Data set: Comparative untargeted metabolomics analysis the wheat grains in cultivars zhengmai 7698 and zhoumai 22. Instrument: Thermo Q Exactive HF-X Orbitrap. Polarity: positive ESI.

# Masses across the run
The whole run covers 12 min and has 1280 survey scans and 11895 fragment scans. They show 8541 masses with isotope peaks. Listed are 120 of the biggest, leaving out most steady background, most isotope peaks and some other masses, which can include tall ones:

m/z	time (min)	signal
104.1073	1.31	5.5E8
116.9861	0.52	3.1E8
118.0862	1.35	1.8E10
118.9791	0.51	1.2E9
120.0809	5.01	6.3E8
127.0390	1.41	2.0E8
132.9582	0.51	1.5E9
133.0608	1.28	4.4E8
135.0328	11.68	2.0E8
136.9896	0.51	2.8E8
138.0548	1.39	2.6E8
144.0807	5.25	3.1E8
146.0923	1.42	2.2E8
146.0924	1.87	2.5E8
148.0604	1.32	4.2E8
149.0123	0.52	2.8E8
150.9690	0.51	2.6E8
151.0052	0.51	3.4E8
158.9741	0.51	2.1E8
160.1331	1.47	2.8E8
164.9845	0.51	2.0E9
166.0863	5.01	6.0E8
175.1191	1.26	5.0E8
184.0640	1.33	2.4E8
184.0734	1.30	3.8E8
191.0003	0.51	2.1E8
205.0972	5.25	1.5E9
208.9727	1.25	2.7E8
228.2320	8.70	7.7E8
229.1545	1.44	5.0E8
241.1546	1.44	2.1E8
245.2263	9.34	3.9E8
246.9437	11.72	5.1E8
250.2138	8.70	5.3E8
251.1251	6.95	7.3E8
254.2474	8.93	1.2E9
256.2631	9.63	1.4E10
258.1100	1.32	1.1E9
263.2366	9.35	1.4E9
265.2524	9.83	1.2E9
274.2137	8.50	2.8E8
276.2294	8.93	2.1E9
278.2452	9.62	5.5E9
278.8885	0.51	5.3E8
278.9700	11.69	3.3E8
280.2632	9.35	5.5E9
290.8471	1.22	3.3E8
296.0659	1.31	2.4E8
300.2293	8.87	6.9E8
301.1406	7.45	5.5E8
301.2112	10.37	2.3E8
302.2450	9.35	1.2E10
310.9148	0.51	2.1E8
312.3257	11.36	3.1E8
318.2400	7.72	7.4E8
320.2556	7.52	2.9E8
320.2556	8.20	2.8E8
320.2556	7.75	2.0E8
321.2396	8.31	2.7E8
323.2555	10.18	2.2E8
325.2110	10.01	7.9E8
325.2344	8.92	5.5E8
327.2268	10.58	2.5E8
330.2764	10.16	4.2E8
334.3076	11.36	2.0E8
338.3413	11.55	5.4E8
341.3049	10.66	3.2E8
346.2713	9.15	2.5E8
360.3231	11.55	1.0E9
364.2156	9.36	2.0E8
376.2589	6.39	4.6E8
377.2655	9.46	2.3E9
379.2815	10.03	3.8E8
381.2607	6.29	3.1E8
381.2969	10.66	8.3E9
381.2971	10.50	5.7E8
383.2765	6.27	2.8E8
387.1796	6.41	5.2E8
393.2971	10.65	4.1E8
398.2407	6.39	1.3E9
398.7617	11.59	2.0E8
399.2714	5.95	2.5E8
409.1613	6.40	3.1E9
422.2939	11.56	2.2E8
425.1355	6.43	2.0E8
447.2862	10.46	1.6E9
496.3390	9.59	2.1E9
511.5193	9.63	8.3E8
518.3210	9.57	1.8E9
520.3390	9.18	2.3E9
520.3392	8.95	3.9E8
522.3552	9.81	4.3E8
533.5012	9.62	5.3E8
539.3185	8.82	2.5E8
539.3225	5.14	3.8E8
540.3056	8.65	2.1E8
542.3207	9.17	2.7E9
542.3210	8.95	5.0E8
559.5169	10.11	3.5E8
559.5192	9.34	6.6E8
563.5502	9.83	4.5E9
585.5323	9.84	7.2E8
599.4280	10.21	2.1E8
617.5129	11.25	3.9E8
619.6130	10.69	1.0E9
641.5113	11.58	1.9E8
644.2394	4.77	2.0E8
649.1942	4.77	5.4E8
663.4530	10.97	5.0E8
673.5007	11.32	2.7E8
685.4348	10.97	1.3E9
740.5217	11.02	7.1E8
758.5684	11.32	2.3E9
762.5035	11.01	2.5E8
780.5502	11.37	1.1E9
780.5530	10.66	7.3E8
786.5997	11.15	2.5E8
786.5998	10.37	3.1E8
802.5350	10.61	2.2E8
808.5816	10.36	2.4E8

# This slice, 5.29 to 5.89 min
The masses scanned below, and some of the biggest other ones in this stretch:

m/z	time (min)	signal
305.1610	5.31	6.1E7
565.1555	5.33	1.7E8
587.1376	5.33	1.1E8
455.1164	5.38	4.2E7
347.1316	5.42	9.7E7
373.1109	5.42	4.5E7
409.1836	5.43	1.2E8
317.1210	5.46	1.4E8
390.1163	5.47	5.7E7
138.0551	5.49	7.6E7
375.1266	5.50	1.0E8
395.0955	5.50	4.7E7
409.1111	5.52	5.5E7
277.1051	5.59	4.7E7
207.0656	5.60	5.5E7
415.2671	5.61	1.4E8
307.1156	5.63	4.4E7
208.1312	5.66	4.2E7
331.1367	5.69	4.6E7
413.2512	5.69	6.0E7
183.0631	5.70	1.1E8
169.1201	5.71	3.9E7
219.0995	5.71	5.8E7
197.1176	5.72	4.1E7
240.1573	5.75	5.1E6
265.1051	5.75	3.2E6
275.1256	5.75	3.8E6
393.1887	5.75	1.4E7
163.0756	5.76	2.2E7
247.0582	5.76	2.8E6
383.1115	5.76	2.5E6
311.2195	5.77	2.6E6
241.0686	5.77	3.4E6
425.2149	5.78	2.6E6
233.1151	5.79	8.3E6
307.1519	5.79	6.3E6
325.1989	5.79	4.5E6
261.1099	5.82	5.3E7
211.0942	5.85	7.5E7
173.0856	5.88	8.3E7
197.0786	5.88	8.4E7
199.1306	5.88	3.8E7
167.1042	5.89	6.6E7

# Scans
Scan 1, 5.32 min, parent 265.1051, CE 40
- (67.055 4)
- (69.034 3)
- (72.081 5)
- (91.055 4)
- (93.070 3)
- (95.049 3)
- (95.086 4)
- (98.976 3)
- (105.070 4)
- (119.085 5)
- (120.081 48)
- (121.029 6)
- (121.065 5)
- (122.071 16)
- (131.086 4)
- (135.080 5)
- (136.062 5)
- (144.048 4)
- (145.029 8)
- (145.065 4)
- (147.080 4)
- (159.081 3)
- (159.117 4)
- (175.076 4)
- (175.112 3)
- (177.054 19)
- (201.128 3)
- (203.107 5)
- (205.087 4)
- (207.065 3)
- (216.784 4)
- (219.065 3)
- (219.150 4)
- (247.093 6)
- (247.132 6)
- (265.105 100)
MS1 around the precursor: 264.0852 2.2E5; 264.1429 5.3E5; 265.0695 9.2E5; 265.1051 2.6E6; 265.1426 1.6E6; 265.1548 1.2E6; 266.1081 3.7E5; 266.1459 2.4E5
Fragments with one fitting formula: 136.062 C5H6N5+, 122.071 C6H8N3+, 120.081 C8H10N+, 119.085 C9H11+, 105.070 C8H9+, 95.086 C7H11+, 95.049 C6H7O+, 93.070 C7H9+, 91.055 C7H7+, 72.081 C4H10N+, 69.034 C4H5O+, 67.055 C5H7+. Often a marker: 120.081 (phenylalanine immonium); isomers are possible. The spectrum may be mixed.

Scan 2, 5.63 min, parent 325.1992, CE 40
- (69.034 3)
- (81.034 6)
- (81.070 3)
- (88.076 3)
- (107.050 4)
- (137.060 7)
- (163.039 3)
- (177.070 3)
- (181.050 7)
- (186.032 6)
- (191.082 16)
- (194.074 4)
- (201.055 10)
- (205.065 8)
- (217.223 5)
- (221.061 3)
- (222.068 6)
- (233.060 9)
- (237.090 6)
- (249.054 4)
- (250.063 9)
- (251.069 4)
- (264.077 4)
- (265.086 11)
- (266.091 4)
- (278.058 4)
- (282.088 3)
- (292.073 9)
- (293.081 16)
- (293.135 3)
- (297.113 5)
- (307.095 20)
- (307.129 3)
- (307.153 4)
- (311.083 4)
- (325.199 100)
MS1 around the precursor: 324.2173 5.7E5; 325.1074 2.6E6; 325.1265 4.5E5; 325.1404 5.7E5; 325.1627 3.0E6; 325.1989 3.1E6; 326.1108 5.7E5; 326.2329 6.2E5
Fragments with one fitting formula: 107.050 C7H7O+, 88.076 C4H10NO+, 81.070 C6H9+, 81.034 C5H5O+, 69.034 C4H5O+. The spectrum may be mixed.

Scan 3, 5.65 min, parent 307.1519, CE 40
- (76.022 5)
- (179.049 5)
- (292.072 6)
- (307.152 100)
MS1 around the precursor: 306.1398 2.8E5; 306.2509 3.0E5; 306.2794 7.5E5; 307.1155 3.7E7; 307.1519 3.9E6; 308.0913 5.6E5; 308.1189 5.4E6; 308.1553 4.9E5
Tentative composition C15H24NaO5+. A better scan would help confirm this. The spectrum may be mixed.

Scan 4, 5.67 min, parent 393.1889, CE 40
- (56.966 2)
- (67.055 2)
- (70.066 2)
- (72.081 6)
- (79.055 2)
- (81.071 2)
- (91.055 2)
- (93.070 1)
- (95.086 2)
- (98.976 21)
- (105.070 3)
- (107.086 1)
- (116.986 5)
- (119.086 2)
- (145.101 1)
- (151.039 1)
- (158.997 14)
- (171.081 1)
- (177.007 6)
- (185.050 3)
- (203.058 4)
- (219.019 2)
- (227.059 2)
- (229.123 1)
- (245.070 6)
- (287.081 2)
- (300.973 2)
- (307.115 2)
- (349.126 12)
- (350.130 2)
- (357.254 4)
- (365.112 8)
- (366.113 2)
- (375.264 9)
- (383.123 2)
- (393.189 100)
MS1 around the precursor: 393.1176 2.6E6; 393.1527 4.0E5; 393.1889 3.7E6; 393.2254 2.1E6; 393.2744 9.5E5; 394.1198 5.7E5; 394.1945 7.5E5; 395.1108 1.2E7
Fragments with one fitting formula: 145.101 C11H13+, 119.086 C9H11+, 107.086 C8H11+, 105.070 C8H9+, 95.086 C7H11+, 93.070 C7H9+, 91.055 C7H7+, 81.071 C6H9+, 79.055 C6H7+, 72.081 C4H10N+, 70.066 C4H8N+, 67.055 C5H7+. The spectrum may be mixed.

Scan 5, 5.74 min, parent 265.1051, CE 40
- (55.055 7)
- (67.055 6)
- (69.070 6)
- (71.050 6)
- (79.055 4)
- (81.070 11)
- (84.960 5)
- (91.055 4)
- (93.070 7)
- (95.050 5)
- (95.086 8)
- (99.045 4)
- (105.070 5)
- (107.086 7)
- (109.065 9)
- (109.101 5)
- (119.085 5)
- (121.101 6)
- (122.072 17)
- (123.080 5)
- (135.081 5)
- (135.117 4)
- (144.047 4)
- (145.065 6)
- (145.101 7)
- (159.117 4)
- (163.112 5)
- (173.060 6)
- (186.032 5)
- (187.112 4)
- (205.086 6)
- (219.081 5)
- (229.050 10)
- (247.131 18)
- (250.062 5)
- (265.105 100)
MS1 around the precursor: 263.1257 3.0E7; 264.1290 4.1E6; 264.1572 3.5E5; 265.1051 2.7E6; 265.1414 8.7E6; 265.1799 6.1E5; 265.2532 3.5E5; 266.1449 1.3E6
Composition C12H18NaO5+; not identified further. Another ion of the same compound would help confirm this. Estimated probability 0.98. The spectrum may be mixed.
Assigned peaks: 55.055 C4H7+ | 67.055 C5H7+ | 69.070 C5H9+ | 71.050 C4H7O+ | 79.055 C6H7+ | 81.070 C6H9+ | 91.055 C7H7+ | 93.070 C7H9+ | 95.050 C6H7O+ | 95.086 C7H11+ | 99.045 C5H7O2+ | 105.070 C8H9+ | 107.086 C8H11+ | 109.065 C7H9O+ | 109.101 C8H13+ | 119.085 C9H11+ | 121.101 C9H13+ | 123.080 C8H11O+ | 135.081 C9H11O+ | 135.117 C10H15+ | 145.065 C10H9O+ | 145.101 C11H13+ | 163.112 C11H15O+ | 173.060 C11H9O2+ | 205.086 C12H13O3+ | 265.105 C12H18NaO5+ precursor

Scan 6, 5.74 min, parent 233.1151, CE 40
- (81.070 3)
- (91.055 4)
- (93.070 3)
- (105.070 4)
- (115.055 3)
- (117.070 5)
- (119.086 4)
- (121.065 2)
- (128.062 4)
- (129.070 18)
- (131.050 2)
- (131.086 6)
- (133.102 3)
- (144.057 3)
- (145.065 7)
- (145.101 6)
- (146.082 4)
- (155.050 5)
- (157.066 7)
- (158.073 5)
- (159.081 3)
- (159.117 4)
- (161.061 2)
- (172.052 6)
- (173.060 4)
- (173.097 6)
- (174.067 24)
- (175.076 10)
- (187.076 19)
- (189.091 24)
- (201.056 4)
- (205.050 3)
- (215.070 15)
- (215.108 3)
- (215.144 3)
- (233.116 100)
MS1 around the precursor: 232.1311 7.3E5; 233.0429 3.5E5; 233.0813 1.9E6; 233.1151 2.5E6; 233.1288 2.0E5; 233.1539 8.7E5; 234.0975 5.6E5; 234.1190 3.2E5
C12H18NaO3+; most likely C12H18O3 as [M+Na]+. No structure assigned. The spectrum may be mixed.

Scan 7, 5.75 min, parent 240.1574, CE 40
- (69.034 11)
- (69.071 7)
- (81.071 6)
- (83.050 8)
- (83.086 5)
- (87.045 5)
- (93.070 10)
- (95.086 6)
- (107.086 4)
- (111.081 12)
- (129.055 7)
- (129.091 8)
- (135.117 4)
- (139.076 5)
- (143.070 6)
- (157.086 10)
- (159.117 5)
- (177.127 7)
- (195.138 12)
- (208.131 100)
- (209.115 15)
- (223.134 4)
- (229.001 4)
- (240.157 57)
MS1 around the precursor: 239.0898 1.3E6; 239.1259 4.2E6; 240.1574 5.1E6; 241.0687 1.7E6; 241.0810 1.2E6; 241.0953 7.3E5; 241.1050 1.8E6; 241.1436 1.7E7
Composition C11H23NNaO3+; not identified further. Another ion of the same compound would help confirm this. Estimated probability 0.93.
Assigned peaks: 69.034 C4H5O+ | 69.071 C5H9+ | 81.071 C6H9+ | 83.050 C5H7O+ | 83.086 C6H11+ | 87.045 C4H7O2+ | 93.070 C7H9+ | 95.086 C7H11+ | 107.086 C8H11+ | 111.081 C7H11O+ | 129.055 C6H9O3+ | 129.091 C7H13O2+ | 135.117 C10H15+ | 139.076 C8H11O2+ | 143.070 C7H11O3+ | 157.086 C8H13O3+ | 208.131 C10H19NNaO2+ loss of CH4O | 209.115 C10H18NaO3+ loss of CH5N | 240.157 C11H23NNaO3+ precursor

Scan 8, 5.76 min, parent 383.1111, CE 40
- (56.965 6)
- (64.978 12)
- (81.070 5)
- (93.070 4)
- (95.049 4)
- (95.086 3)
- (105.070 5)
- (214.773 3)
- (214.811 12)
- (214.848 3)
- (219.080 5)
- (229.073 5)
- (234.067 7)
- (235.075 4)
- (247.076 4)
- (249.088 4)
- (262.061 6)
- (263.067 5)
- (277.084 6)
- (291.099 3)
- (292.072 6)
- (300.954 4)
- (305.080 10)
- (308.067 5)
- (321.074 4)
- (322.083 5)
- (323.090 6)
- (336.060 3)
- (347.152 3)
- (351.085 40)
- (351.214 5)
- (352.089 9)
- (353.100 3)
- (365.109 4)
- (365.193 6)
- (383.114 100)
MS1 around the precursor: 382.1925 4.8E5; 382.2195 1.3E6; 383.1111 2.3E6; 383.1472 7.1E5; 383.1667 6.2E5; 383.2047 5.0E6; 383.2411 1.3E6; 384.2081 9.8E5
Tentative composition C21H19O7+. The spectrum may be mixed.

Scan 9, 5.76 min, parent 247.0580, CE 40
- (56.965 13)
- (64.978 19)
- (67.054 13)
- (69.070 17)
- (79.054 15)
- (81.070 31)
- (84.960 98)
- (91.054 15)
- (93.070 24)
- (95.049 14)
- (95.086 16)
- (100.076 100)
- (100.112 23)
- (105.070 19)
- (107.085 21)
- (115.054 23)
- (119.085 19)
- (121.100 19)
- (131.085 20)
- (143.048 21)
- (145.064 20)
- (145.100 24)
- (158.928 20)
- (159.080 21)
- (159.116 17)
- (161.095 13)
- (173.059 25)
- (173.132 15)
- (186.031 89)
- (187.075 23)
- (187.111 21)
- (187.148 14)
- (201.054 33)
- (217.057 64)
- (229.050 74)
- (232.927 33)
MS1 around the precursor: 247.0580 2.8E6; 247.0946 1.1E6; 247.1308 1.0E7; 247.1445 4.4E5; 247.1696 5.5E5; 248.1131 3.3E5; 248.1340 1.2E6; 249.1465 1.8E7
Fragments with one fitting formula: 119.085 C9H11+, 115.054 C9H7+, 107.085 C8H11+, 105.070 C8H9+, 100.076 C5H10NO+, 95.086 C7H11+, 93.070 C7H9+, 91.054 C7H7+, 81.070 C6H9+, 79.054 C6H7+, 69.070 C5H9+, 67.054 C5H7+. Often a marker: 91.054 (benzyl or tropylium); isomers are possible. The spectrum may be mixed.

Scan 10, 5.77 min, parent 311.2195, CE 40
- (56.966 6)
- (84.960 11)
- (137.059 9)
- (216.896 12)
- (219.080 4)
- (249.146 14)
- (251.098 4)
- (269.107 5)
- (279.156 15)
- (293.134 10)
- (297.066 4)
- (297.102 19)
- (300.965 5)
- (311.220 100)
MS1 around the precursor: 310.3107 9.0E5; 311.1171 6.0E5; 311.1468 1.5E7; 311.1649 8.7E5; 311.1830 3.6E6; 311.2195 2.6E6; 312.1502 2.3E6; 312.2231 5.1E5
Tentative composition C16H32NaO4+. May be an in-source fragment. The spectrum may be mixed.

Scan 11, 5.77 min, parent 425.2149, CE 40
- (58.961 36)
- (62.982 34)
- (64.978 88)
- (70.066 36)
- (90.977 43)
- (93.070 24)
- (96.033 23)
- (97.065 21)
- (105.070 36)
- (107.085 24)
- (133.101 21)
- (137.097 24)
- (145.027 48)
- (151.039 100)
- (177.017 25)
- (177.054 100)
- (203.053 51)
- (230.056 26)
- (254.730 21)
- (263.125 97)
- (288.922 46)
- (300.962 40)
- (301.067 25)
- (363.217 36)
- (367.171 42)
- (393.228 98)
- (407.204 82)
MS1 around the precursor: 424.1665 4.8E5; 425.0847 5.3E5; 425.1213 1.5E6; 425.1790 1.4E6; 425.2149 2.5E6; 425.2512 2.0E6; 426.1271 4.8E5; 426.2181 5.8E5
Precursor loses H2O to 407.204. Fragments with one fitting formula: 137.097 C9H13O+, 107.085 C8H11+, 105.070 C8H9+, 97.065 C6H9O+, 93.070 C7H9+, 70.066 C4H8N+. Often a marker: 70.066 (proline immonium); isomers are possible. The spectrum may be mixed.

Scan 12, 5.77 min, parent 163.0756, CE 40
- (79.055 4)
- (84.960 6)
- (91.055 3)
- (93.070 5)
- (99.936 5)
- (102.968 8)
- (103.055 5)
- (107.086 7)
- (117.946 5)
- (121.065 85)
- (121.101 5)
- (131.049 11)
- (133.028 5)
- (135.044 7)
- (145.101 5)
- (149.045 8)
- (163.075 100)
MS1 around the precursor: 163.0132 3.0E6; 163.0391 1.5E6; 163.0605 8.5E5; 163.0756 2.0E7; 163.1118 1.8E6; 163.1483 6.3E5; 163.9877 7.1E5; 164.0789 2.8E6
Composition C10H11O2+; not identified further. Estimated probability 1.00.
Assigned peaks: 79.055 C6H7+ loss of C4H4O2 | 91.055 C7H7+ loss of C3H4O2 | 93.070 C7H9+ loss of C3H2O2 | 103.055 C8H7+ loss of C2H4O2 | 107.086 C8H11+ loss of C2O2 | 121.065 C8H9O+ loss of C2H2O | 131.049 C9H7O+ loss of CH4O | 133.028 C8H5O2+ loss of C2H6 | 135.044 C8H7O2+ loss of C2H4 | 163.075 C10H11O2+ precursor

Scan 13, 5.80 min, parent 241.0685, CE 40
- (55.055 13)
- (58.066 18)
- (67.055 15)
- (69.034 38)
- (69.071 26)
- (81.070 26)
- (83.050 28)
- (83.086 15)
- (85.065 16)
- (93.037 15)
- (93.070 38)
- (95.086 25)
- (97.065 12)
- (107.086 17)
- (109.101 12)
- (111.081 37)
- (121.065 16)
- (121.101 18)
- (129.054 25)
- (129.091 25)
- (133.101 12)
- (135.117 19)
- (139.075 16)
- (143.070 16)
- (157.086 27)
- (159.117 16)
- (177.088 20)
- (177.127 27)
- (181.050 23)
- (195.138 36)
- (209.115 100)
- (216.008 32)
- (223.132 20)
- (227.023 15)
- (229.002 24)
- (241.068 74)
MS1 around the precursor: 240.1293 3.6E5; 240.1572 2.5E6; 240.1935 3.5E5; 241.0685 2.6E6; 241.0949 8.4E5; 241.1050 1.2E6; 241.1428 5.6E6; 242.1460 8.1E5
C9H14NaO6+; most likely C9H14O6 as [M+Na]+. No structure assigned. A better scan would help confirm this. Estimated probability 0.77. The spectrum may be mixed.
Assigned peaks: 55.055 C4H7+ | 67.055 C5H7+ | 69.034 C4H5O+ | 69.071 C5H9+ | 81.070 C6H9+ | 83.050 C5H7O+ | 83.086 C6H11+ | 85.065 C5H9O+ | 93.070 C7H9+ | 95.086 C7H11+ | 97.065 C6H9O+ | 111.081 C7H11O+ | 121.065 C8H9O+ | 129.054 C6H9O3+ | 129.091 C7H13O2+ | 139.075 C8H11O2+ | 143.070 C7H11O3+ loss of C2H3NaO3 | 157.086 C8H13O3+ loss of CHNaO3 | 181.050 C9H9O4+ | 241.068 C9H14NaO6+ precursor

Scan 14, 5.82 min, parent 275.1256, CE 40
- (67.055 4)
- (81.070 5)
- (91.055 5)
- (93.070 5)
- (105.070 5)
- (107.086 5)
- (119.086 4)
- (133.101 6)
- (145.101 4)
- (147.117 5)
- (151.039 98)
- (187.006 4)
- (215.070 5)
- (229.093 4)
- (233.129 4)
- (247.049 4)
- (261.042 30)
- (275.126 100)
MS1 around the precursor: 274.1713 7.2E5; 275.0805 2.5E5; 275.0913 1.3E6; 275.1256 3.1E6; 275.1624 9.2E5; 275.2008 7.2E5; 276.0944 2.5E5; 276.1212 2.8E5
Tentative composition C14H20NaO4+. Another ion of the same compound would help confirm this. Estimated probability 0.90. The spectrum may be mixed.
Assigned peaks: 67.055 C5H7+ | 81.070 C6H9+ | 91.055 C7H7+ | 93.070 C7H9+ | 105.070 C8H9+ | 107.086 C8H11+ | 119.086 C9H11+ | 133.101 C10H13+ | 145.101 C11H13+ | 147.117 C11H15+ | 151.039 C8H7O3+ | 275.126 C14H20NaO4+ precursor

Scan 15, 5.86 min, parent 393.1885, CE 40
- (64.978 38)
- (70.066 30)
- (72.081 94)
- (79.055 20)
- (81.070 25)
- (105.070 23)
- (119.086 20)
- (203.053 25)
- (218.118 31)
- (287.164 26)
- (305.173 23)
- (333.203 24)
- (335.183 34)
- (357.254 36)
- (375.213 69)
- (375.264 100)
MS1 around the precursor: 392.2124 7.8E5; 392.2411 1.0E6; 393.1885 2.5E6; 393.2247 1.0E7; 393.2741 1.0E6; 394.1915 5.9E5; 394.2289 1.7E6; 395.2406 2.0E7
Fragments with one fitting formula: 119.086 C9H11+, 105.070 C8H9+, 81.070 C6H9+, 79.055 C6H7+, 72.081 C4H10N+, 70.066 C4H8N+. Often a marker: 70.066 (proline immonium); isomers are possible. The spectrum may be mixed.

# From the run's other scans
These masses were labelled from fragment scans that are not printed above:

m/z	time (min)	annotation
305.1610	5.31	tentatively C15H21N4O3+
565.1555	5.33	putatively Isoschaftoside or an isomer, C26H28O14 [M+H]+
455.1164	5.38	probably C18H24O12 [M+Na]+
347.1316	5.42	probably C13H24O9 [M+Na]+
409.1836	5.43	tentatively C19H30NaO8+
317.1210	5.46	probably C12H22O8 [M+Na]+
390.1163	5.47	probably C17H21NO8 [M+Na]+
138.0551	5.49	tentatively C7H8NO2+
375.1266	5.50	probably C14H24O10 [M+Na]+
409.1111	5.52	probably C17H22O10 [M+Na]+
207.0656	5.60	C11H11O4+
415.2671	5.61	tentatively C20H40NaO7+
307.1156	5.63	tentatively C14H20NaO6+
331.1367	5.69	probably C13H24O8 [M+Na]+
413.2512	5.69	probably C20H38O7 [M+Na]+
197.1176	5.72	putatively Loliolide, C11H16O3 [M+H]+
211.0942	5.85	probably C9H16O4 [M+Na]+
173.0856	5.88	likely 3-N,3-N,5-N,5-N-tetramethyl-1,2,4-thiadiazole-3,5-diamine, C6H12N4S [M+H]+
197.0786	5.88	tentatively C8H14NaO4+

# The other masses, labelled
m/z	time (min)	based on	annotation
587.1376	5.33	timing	probably [M+Na]+ of the molecule that gives 565.1555 (putatively Isoschaftoside or an isomer)
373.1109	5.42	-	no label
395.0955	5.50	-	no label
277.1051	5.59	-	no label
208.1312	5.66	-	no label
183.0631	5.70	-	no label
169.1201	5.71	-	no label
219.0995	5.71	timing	probably [M+Na]+ of the molecule that gives 197.1176 (putatively Loliolide)
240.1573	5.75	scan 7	probably C11H23NNaO3+
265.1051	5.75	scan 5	probably C12H18NaO5+ (the spectrum may be mixed)
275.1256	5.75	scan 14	tentatively C14H20NaO4+ (the spectrum may be mixed)
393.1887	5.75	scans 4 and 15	no label
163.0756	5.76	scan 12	C10H11O2+
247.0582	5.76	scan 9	no label
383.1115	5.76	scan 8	tentatively C21H19O7+ (the spectrum may be mixed)
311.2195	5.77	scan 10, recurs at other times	tentatively C16H32NaO4+ (the spectrum may be mixed) (perhaps background, or a peak's tail)
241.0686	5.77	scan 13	probably C9H14O6 [M+Na]+ (the spectrum may be mixed)
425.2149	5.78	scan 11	no label
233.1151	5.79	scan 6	probably C12H18O3 [M+Na]+ (the spectrum may be mixed)
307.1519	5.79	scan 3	tentatively C15H24NaO5+ (the spectrum may be mixed)
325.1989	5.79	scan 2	no label
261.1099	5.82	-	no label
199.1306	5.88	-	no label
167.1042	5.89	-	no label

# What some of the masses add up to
- At 5.33 min, 2 masses probably come from one molecule, putatively Isoschaftoside or an isomer (C26H28O14): 565.1555 [M+H]+ and 587.1376 [M+Na]+.
- At 5.72 min, 2 masses probably come from one molecule, putatively Loliolide (C11H16O3): 197.1176 [M+H]+ and 219.0995 [M+Na]+.